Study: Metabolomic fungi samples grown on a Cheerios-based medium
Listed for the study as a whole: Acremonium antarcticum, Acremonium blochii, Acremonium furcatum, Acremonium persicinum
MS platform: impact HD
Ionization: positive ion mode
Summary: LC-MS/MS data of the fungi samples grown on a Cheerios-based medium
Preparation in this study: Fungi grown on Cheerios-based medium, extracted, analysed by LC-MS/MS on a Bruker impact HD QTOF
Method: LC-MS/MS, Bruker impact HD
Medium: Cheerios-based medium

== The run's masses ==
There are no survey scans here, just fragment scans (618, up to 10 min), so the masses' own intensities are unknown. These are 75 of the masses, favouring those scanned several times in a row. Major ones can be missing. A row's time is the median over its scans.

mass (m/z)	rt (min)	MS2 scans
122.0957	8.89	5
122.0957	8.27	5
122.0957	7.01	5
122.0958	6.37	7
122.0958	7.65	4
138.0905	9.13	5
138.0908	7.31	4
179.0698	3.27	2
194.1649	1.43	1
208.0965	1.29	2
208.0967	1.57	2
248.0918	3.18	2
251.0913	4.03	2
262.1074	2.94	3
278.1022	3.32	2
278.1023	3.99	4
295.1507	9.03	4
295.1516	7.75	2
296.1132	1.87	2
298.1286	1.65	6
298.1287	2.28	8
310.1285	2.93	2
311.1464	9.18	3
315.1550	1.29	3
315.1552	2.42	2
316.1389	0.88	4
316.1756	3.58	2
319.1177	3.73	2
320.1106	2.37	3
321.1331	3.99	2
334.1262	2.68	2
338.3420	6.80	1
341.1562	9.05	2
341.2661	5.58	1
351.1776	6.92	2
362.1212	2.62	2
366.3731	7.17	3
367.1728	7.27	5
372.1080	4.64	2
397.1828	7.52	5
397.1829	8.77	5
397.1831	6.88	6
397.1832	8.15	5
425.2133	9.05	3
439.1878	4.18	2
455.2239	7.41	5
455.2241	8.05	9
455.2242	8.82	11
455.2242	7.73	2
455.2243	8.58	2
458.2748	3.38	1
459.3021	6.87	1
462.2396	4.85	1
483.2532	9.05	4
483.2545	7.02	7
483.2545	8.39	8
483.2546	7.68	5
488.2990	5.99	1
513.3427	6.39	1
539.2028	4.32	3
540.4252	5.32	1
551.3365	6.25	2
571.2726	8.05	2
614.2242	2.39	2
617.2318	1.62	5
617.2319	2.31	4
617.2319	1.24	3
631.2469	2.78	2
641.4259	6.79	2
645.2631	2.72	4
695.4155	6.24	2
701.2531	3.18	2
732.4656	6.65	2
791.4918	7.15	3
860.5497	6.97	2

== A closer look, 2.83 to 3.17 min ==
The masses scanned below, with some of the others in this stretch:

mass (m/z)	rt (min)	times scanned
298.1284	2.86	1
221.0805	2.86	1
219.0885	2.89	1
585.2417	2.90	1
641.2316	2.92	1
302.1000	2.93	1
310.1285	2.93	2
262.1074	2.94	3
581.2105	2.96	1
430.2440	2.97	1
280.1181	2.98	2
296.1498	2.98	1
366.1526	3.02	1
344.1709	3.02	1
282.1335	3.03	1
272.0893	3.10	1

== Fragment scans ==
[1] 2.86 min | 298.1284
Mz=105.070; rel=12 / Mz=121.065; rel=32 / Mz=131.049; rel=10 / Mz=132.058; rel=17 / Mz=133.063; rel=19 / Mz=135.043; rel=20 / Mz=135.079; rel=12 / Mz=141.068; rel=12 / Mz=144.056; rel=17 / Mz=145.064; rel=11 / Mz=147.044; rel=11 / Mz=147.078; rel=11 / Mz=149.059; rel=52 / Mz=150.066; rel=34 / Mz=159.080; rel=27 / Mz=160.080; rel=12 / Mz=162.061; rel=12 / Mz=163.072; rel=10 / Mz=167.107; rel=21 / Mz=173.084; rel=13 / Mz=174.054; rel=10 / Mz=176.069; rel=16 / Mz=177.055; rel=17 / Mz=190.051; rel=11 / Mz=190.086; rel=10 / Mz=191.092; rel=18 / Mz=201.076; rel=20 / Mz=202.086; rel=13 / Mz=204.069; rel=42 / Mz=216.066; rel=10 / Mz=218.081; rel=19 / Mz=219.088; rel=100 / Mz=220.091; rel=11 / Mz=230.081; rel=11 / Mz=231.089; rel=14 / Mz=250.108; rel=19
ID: Tentative composition C14H20NO6+. (p = 0.56).
Candidates for C14H19NO6 [M+H]+, with the chance of each:
Triticone E, CCC=C1C=CC(=O)C(O)C12C(=O)N(OC)C(C)(O)C2O (39%)
none of these (61%)
Peaks:
m/z 105.070 C8H9+
m/z 121.065 C8H9O+
m/z 131.049 C9H7O+
m/z 135.043 C8H7O2+
m/z 135.079 C9H11O+
m/z 141.068 C11H9+
m/z 145.064 C10H9O+
m/z 147.044 C9H7O2+
m/z 149.059 C9H9O2+
m/z 159.080 C11H11O+
m/z 167.107 C10H15O2+
m/z 176.069 C10H10NO2+
m/z 177.055 C10H9O3+
m/z 190.086 C11H12NO2+
m/z 191.092 C8H15O5+
m/z 201.076 C9H13O5+
m/z 202.086 C12H12NO2+
m/z 216.066 C12H10NO3+
m/z 218.081 C12H12NO3+
m/z 230.081 C13H12NO3+
m/z 250.108 C13H16NO4+

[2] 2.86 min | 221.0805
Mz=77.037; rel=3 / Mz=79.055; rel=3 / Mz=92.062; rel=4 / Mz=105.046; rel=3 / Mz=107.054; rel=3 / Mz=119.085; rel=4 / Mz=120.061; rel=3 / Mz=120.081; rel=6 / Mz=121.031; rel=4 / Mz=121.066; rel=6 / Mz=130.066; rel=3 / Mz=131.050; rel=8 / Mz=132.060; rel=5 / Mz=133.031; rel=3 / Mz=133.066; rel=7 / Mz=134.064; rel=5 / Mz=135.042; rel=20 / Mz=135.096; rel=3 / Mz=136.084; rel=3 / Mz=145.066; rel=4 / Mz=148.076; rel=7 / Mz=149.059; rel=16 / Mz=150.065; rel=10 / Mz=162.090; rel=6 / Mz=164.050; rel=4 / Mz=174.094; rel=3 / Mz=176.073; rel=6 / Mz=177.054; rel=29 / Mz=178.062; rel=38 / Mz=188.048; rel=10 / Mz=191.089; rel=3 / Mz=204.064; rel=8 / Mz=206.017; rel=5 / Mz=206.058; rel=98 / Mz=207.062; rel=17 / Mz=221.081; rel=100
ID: Likely formula C12H12O4 ([M+H]+, ion C12H13O4+). A better scan would help confirm this. (p = 0.84).
Peaks:
m/z 119.085 C9H11+
m/z 121.066 C8H9O+
m/z 131.050 C9H7O+
m/z 145.066 C10H9O+
m/z 149.059 C9H9O2+
m/z 177.054 C10H9O3+
m/z 221.081 C12H13O4+ (precursor)

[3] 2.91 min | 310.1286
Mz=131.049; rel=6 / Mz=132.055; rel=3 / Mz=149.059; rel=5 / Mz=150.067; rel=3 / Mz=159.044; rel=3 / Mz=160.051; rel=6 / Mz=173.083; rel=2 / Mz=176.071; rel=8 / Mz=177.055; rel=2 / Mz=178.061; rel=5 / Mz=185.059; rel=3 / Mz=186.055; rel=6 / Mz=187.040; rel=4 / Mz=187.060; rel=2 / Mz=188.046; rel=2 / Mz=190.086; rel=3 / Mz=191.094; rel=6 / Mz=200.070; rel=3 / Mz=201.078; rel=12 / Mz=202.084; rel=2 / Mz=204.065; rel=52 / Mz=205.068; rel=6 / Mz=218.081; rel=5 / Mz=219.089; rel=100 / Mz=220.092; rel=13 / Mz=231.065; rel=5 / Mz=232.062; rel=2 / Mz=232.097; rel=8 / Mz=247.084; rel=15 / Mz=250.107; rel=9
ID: Tentative composition C15H20NO6+. (p = 0.70).
Peaks:
m/z 131.049 C9H7O+
m/z 149.059 C9H9O2+
m/z 176.071 C10H10NO2+
m/z 204.065 C11H10NO3+
m/z 218.081 C12H12NO3+
m/z 231.065 C13H11O4+
m/z 232.097 C13H14NO3+
m/z 250.107 C13H16NO4+

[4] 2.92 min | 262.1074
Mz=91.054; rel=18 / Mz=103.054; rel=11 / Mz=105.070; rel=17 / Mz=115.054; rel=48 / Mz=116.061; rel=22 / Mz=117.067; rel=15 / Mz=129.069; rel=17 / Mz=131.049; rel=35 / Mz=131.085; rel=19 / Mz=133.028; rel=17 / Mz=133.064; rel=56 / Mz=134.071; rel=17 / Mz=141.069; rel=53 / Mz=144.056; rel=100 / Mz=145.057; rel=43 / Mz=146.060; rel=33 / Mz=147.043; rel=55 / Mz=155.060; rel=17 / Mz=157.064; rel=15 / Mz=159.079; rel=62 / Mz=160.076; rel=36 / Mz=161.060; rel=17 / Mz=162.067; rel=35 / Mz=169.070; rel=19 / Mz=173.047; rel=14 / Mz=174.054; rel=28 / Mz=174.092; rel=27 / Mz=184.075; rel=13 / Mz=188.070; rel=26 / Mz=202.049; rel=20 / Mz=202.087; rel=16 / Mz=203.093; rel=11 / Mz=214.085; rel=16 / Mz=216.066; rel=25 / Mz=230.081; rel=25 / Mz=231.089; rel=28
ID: Likely formula C14H15NO4 ([M+H]+, ion C14H16NO4+). (p = 0.93).
Peaks:
m/z 91.054 C7H7+
m/z 103.054 C8H7+
m/z 105.070 C8H9+
m/z 115.054 C9H7+
m/z 129.069 C10H9+
m/z 131.049 C9H7O+
m/z 131.085 C10H11+
m/z 133.028 C8H5O2+
m/z 133.064 C9H9O+
m/z 141.069 C11H9+
m/z 147.043 C9H7O2+
m/z 157.064 C11H9O+
m/z 159.079 C11H11O+
m/z 160.076 C10H10NO+
m/z 161.060 C10H9O2+
m/z 174.054 C10H8NO2+
m/z 174.092 C11H12NO+
m/z 184.075 C12H10NO+
m/z 188.070 C11H10NO2+
m/z 202.049 C11H8NO3+
m/z 202.087 C12H12NO2+
m/z 214.085 C13H12NO2+
m/z 216.066 C12H10NO3+
m/z 230.081 C13H12NO3+

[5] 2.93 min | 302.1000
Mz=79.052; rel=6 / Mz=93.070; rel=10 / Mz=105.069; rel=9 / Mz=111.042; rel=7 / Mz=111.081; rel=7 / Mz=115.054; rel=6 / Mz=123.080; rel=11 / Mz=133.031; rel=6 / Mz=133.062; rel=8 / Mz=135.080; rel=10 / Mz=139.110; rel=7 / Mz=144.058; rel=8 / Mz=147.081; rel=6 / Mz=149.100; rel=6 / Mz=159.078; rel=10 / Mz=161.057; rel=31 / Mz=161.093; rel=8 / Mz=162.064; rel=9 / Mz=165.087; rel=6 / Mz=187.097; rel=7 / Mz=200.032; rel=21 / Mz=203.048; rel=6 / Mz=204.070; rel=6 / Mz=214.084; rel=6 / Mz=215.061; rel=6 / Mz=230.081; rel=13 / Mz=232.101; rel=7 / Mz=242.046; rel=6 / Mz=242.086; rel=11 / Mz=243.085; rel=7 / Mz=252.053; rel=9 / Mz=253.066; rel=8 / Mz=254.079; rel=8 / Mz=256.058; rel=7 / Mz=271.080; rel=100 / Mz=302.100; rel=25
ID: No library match. No confident formula. Fragments with one fitting formula: 115.054 C9H7+, 111.081 C7H11O+, 93.070 C7H9+.

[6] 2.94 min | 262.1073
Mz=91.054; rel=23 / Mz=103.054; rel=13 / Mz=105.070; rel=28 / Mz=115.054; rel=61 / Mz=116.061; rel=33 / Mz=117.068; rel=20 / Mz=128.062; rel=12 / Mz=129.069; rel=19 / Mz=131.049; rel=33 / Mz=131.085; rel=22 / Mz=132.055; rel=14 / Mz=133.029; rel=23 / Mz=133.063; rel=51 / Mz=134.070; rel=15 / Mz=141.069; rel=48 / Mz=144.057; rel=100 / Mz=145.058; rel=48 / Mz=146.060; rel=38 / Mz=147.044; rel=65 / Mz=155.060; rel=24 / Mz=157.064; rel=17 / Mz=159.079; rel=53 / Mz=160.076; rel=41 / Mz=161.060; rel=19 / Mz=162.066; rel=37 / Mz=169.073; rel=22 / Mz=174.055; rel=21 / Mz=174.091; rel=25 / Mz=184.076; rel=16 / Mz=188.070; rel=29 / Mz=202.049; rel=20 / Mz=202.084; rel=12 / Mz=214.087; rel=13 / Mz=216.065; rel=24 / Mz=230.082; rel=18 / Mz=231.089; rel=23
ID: Likely formula C14H15NO4 ([M+H]+, ion C14H16NO4+). (p = 0.93).
Peaks:
m/z 91.054 C7H7+
m/z 103.054 C8H7+
m/z 105.070 C8H9+
m/z 115.054 C9H7+
m/z 129.069 C10H9+
m/z 131.049 C9H7O+
m/z 131.085 C10H11+
m/z 133.029 C8H5O2+
m/z 133.063 C9H9O+
m/z 141.069 C11H9+
m/z 146.060 C9H8NO+
m/z 147.044 C9H7O2+
m/z 157.064 C11H9O+
m/z 159.079 C11H11O+
m/z 160.076 C10H10NO+
m/z 161.060 C10H9O2+
m/z 174.055 C10H8NO2+
m/z 174.091 C11H12NO+
m/z 184.076 C12H10NO+
m/z 188.070 C11H10NO2+
m/z 202.049 C11H8NO3+
m/z 202.084 C12H12NO2+
m/z 214.087 C13H12NO2+
m/z 216.065 C12H10NO3+
m/z 230.082 C13H12NO3+

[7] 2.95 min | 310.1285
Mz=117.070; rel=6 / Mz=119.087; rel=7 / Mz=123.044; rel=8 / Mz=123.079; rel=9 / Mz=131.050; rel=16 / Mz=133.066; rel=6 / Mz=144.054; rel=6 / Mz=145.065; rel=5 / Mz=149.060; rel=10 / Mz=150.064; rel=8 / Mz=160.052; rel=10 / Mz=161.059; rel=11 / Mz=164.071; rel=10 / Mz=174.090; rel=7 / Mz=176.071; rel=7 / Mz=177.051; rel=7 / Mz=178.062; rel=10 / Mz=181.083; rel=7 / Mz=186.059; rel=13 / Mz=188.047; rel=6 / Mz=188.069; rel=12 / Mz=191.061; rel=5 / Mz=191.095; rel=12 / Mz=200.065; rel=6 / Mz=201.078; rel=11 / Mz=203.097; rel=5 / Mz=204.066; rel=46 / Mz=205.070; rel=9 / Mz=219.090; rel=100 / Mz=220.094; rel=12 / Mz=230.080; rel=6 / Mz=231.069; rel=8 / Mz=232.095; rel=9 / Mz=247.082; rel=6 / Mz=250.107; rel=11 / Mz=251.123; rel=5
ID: Tentative composition C15H20NO6+. (p = 0.70).
Peaks:
m/z 117.070 C9H9+
m/z 131.050 C9H7O+
m/z 133.066 C9H9O+
m/z 145.065 C10H9O+
m/z 149.060 C9H9O2+
m/z 161.059 C10H9O2+
m/z 164.071 C9H10NO2+
m/z 174.090 C11H12NO+
m/z 176.071 C10H10NO2+
m/z 188.069 C11H10NO2+
m/z 204.066 C11H10NO3+
m/z 230.080 C13H12NO3+
m/z 232.095 C13H14NO3+
m/z 250.107 C13H16NO4+

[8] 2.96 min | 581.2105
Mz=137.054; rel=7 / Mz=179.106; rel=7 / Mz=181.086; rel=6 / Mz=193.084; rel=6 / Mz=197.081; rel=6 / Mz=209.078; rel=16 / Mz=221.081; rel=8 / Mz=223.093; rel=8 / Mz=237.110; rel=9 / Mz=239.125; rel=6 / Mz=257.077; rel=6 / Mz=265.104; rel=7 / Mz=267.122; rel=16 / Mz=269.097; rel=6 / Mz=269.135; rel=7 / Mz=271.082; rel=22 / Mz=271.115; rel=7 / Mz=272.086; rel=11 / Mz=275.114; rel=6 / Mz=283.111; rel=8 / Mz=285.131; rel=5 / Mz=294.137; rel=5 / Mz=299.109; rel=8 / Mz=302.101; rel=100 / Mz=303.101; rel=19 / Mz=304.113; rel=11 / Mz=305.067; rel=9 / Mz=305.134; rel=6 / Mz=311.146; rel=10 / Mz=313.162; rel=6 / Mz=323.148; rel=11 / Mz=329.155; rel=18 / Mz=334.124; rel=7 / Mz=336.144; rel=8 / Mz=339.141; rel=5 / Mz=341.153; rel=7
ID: Likely formula C14H17NO5 ([2M+Na]+, ion C28H34N2NaO10+). Another ion of the same compound would help confirm this. (p = 0.77).
Peaks:
m/z 179.106 C11H15O2+
m/z 181.086 C10H13O3+
m/z 197.081 C10H13O4+
m/z 221.081 C12H13O4+
m/z 267.122 C14H19O5+
m/z 275.114 C16H16N2NaO+
m/z 334.124 C15H21NNaO6+

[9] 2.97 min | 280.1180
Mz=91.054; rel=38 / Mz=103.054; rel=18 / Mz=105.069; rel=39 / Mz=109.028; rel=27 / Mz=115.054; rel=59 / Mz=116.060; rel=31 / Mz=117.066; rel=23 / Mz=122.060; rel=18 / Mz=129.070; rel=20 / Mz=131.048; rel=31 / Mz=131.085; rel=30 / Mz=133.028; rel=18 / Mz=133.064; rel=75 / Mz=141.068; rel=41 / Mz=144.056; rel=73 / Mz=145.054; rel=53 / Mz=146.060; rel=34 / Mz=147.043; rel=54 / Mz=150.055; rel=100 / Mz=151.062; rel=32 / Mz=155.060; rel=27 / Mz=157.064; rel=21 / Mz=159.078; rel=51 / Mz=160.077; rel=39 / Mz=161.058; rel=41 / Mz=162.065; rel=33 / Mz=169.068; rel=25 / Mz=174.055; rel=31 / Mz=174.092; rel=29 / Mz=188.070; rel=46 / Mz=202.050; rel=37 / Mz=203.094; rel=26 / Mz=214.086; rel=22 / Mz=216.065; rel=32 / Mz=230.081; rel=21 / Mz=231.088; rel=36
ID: Likely formula C14H17NO5 ([M+H]+, ion C14H18NO5+). (p = 0.81).
Candidates for C14H17NO5 [M+H]+, with the chance of each:
C=C1C(O)C2(C(=O)N1OC)C(=CCC)C=CC(=O)C2O (25%)
CCC=C1C=CC(=O)C(O)C12C(=O)N(OC)C1(C)OC21 (11%)
none of these (64%)
Peaks:
m/z 91.054 C7H7+
m/z 103.054 C8H7+
m/z 105.069 C8H9+
m/z 109.028 C6H5O2+
m/z 115.054 C9H7+
m/z 122.060 C7H8NO+
m/z 129.070 C10H9+
m/z 131.048 C9H7O+
m/z 131.085 C10H11+
m/z 133.028 C8H5O2+
m/z 133.064 C9H9O+
m/z 141.068 C11H9+
m/z 146.060 C9H8NO+
m/z 147.043 C9H7O2+
m/z 150.055 C8H8NO2+
m/z 157.064 C11H9O+
m/z 174.055 C10H8NO2+
m/z 174.092 C11H12NO+
m/z 188.070 C11H10NO2+
m/z 202.050 C11H8NO3+
m/z 214.086 C13H12NO2+
m/z 216.065 C12H10NO3+
m/z 230.081 C13H12NO3+

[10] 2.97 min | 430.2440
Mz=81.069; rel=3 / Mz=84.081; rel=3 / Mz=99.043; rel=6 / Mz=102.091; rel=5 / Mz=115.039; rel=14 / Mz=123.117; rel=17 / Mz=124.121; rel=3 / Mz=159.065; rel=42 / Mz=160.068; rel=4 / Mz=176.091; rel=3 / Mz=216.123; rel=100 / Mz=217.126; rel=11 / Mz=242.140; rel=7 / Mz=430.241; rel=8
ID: [M+H]+ of C21H35NO8, probably COC(=O)CCC(=O)OCCN1C(C)(C)CC(OC(=O)CCC(=O)OC)CC1(C)C. (p = 0.78).
Candidates for C21H35NO8 [M+H]+, with the chance of each:
COC(=O)CCC(=O)OCCN1C(C)(C)CC(OC(=O)CCC(=O)OC)CC1(C)C (78%)
none of these (22%)
Peaks:
m/z 99.043 C5H7O2+
m/z 102.091 C5H12NO+
m/z 115.039 C5H7O3+ (piece *C(=O)CCC(=O)OC)
m/z 123.117 C9H15+
m/z 159.065 C7H11O4+ (piece *CCOC(=O)CCC(=O)OC)
m/z 216.123 C10H18NO4+
m/z 430.241 C21H36NO8+ (precursor)

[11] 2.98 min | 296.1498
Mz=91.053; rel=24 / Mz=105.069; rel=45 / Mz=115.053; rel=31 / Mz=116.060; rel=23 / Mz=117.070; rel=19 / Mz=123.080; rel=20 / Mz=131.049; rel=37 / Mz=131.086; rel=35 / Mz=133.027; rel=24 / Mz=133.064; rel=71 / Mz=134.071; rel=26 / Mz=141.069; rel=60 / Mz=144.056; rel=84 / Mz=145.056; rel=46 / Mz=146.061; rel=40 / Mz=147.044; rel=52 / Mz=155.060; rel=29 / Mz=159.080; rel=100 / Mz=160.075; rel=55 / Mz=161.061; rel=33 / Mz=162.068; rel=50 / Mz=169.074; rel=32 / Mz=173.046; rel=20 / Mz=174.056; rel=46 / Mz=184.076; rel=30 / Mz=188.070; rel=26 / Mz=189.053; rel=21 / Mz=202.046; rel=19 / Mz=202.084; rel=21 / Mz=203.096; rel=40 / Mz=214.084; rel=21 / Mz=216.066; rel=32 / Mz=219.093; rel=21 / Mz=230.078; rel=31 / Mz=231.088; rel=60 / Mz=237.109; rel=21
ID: Likely formula C15H21NO5 ([M+H]+, ion C15H22NO5+). (p = 0.82).
Peaks:
m/z 91.053 C7H7+
m/z 105.069 C8H9+
m/z 115.053 C9H7+
m/z 117.070 C9H9+
m/z 131.049 C9H7O+
m/z 131.086 C10H11+
m/z 133.027 C8H5O2+
m/z 133.064 C9H9O+
m/z 141.069 C11H9+
m/z 146.061 C9H8NO+
m/z 147.044 C9H7O2+
m/z 159.080 C11H11O+
m/z 160.075 C10H10NO+
m/z 161.061 C10H9O2+
m/z 184.076 C12H10NO+
m/z 202.084 C12H12NO2+
m/z 214.084 C13H12NO2+
m/z 216.066 C12H10NO3+

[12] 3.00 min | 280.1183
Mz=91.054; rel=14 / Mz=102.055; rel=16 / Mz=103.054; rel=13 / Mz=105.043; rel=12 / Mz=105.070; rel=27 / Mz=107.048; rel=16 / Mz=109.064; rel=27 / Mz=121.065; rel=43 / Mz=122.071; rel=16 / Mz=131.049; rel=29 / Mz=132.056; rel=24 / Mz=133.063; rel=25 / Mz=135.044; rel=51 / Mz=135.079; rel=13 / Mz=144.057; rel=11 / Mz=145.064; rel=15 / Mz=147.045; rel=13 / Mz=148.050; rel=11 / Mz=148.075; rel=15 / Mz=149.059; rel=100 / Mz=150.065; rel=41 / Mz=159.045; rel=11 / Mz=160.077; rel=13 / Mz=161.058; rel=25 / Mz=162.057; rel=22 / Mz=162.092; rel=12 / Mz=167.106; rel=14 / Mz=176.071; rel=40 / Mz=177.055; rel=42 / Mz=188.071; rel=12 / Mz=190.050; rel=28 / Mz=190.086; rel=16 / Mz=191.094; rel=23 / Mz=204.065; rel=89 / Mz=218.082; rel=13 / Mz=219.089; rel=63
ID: The ion is C14H18NO5+. (p = 0.99).
Candidates for C14H17NO5 [M+H]+, with the chance of each:
C=C1C(O)C2(C(=O)N1OC)C(=CCC)C=CC(=O)C2O (17%)
none of these (83%)
Peaks:
m/z 91.054 C7H7+
m/z 102.055 C4H8NO2+
m/z 103.054 C8H7+
m/z 105.070 C8H9+
m/z 107.048 C7H7O+
m/z 109.064 C7H9O+
m/z 121.065 C8H9O+
m/z 131.049 C9H7O+
m/z 133.063 C9H9O+
m/z 135.044 C8H7O2+
m/z 135.079 C9H11O+
m/z 145.064 C10H9O+
m/z 147.045 C9H7O2+
m/z 148.075 C9H10NO+
m/z 149.059 C9H9O2+
m/z 159.045 C10H7O2+
m/z 162.092 C10H12NO+
m/z 167.106 C10H15O2+
m/z 176.071 C10H10NO2+
m/z 177.055 C10H9O3+
m/z 188.071 C11H10NO2+
m/z 190.050 C10H8NO3+
m/z 190.086 C11H12NO2+
m/z 204.065 C11H10NO3+
m/z 218.082 C12H12NO3+

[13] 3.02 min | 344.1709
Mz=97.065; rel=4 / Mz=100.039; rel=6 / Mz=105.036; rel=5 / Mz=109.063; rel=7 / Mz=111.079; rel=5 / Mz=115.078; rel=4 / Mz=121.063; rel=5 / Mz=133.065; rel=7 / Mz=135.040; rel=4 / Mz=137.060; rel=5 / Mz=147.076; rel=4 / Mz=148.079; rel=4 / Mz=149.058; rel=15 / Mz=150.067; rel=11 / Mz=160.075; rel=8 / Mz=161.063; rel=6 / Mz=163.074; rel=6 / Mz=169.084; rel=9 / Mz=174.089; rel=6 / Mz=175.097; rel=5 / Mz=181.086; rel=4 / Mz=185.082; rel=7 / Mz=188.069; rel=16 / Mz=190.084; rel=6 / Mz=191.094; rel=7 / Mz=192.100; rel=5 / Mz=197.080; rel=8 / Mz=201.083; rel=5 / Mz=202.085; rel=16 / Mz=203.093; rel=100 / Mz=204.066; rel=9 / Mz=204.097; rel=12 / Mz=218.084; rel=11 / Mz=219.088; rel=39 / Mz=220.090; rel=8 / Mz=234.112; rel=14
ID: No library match. No confident formula. Fragments with one fitting formula: 100.039 C4H6NO2+.

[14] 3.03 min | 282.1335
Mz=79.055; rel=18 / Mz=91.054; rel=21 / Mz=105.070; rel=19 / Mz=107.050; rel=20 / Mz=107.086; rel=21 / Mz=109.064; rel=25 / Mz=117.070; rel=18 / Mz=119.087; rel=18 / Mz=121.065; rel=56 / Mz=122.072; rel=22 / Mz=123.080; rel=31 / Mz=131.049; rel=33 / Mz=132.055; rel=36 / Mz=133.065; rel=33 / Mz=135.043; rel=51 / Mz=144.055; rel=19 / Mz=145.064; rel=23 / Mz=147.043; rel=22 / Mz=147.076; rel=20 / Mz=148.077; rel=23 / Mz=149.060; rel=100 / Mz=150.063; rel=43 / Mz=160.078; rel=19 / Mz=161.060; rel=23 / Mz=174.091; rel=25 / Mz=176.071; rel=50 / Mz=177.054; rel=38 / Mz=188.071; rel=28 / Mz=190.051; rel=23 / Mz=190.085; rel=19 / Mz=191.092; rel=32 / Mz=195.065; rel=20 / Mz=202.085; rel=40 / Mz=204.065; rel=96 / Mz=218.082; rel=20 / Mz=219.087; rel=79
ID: Likely formula C14H19NO5 ([M+H]+, ion C14H20NO5+). (p = 0.85).
Peaks:
m/z 79.055 C6H7+
m/z 91.054 C7H7+
m/z 105.070 C8H9+
m/z 107.050 C7H7O+
m/z 107.086 C8H11+
m/z 109.064 C7H9O+
m/z 117.070 C9H9+
m/z 121.065 C8H9O+
m/z 131.049 C9H7O+
m/z 133.065 C9H9O+
m/z 135.043 C8H7O2+
m/z 145.064 C10H9O+
m/z 147.043 C9H7O2+
m/z 149.060 C9H9O2+
m/z 161.060 C10H9O2+
m/z 174.091 C11H12NO+
m/z 176.071 C10H10NO2+
m/z 177.054 C10H9O3+
m/z 188.071 C11H10NO2+
m/z 190.085 C11H12NO2+
m/z 191.092 C8H15O5+
m/z 195.065 C10H11O4+
m/z 202.085 C12H12NO2+
m/z 204.065 C11H10NO3+
m/z 218.082 C12H12NO3+

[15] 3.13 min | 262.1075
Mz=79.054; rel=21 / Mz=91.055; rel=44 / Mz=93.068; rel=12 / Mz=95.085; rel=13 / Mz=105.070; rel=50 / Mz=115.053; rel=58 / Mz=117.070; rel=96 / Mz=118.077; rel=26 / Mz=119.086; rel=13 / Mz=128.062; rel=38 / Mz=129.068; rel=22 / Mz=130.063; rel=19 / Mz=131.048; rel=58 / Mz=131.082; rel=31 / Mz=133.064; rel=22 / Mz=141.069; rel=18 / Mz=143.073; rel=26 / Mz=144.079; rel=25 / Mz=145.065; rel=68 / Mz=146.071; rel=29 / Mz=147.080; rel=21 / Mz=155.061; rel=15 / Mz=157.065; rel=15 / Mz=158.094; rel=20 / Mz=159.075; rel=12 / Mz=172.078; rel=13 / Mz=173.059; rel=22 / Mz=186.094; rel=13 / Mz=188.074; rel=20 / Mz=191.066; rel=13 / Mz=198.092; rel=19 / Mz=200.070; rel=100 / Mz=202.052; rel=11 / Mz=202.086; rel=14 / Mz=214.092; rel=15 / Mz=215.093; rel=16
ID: Comes out with scan 8, and together they fit one molecule, C14H17NO5, as [2M+Na]+ there and [M+H-H2O]+ here. So this ion is probably C14H16NO4+.
Peaks:
m/z 79.054 C6H7+
m/z 91.055 C7H7+
m/z 93.068 C7H9+
m/z 95.085 C7H11+
m/z 105.070 C8H9+
m/z 115.053 C9H7+
m/z 117.070 C9H9+
m/z 119.086 C9H11+
m/z 131.048 C9H7O+
m/z 133.064 C9H9O+
m/z 141.069 C11H9+
m/z 144.079 C10H10N+
m/z 145.065 C10H9O+
m/z 147.080 C10H11O+
m/z 157.065 C11H9O+
m/z 173.059 C11H9O2+
m/z 198.092 C13H12NO+
m/z 200.070 C12H10NO2+
m/z 202.086 C12H12NO2+

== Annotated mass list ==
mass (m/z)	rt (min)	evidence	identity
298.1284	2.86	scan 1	tentatively C14H20NO6+
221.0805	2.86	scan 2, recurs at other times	probably C12H12O4 [M+H]+ (perhaps background, or a peak's tail)
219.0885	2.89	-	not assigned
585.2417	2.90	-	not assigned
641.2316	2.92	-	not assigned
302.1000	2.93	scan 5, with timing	probably [M+Na]+ of the molecule that gives 581.2105 (C14H17NO5)
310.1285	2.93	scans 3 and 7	tentatively C15H20NO6+
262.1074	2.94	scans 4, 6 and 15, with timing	probably [M+H-H2O]+ of the molecule that gives 581.2105 (C14H17NO5)
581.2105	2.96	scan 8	probably C14H17NO5 [2M+Na]+
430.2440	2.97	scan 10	likely COC(=O)CCC(=O)OCCN1C(C)(C)CC(OC(=O)CCC(=O)OC)CC1(C)C, C21H35NO8 [M+H]+, usually a lab contaminant
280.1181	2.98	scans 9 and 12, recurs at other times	probably C14H17NO5 [M+H]+ (perhaps background, or a peak's tail)
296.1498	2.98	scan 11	probably C15H21NO5 [M+H]+
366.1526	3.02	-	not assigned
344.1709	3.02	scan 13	not assigned
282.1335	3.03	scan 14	probably C14H19NO5 [M+H]+
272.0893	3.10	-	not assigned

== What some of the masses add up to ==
- At 2.96 min, 3 masses probably come from one molecule, C14H17NO5: 581.2105 [2M+Na]+, 302.1000 [M+Na]+ and 262.1074 [M+H-H2O]+.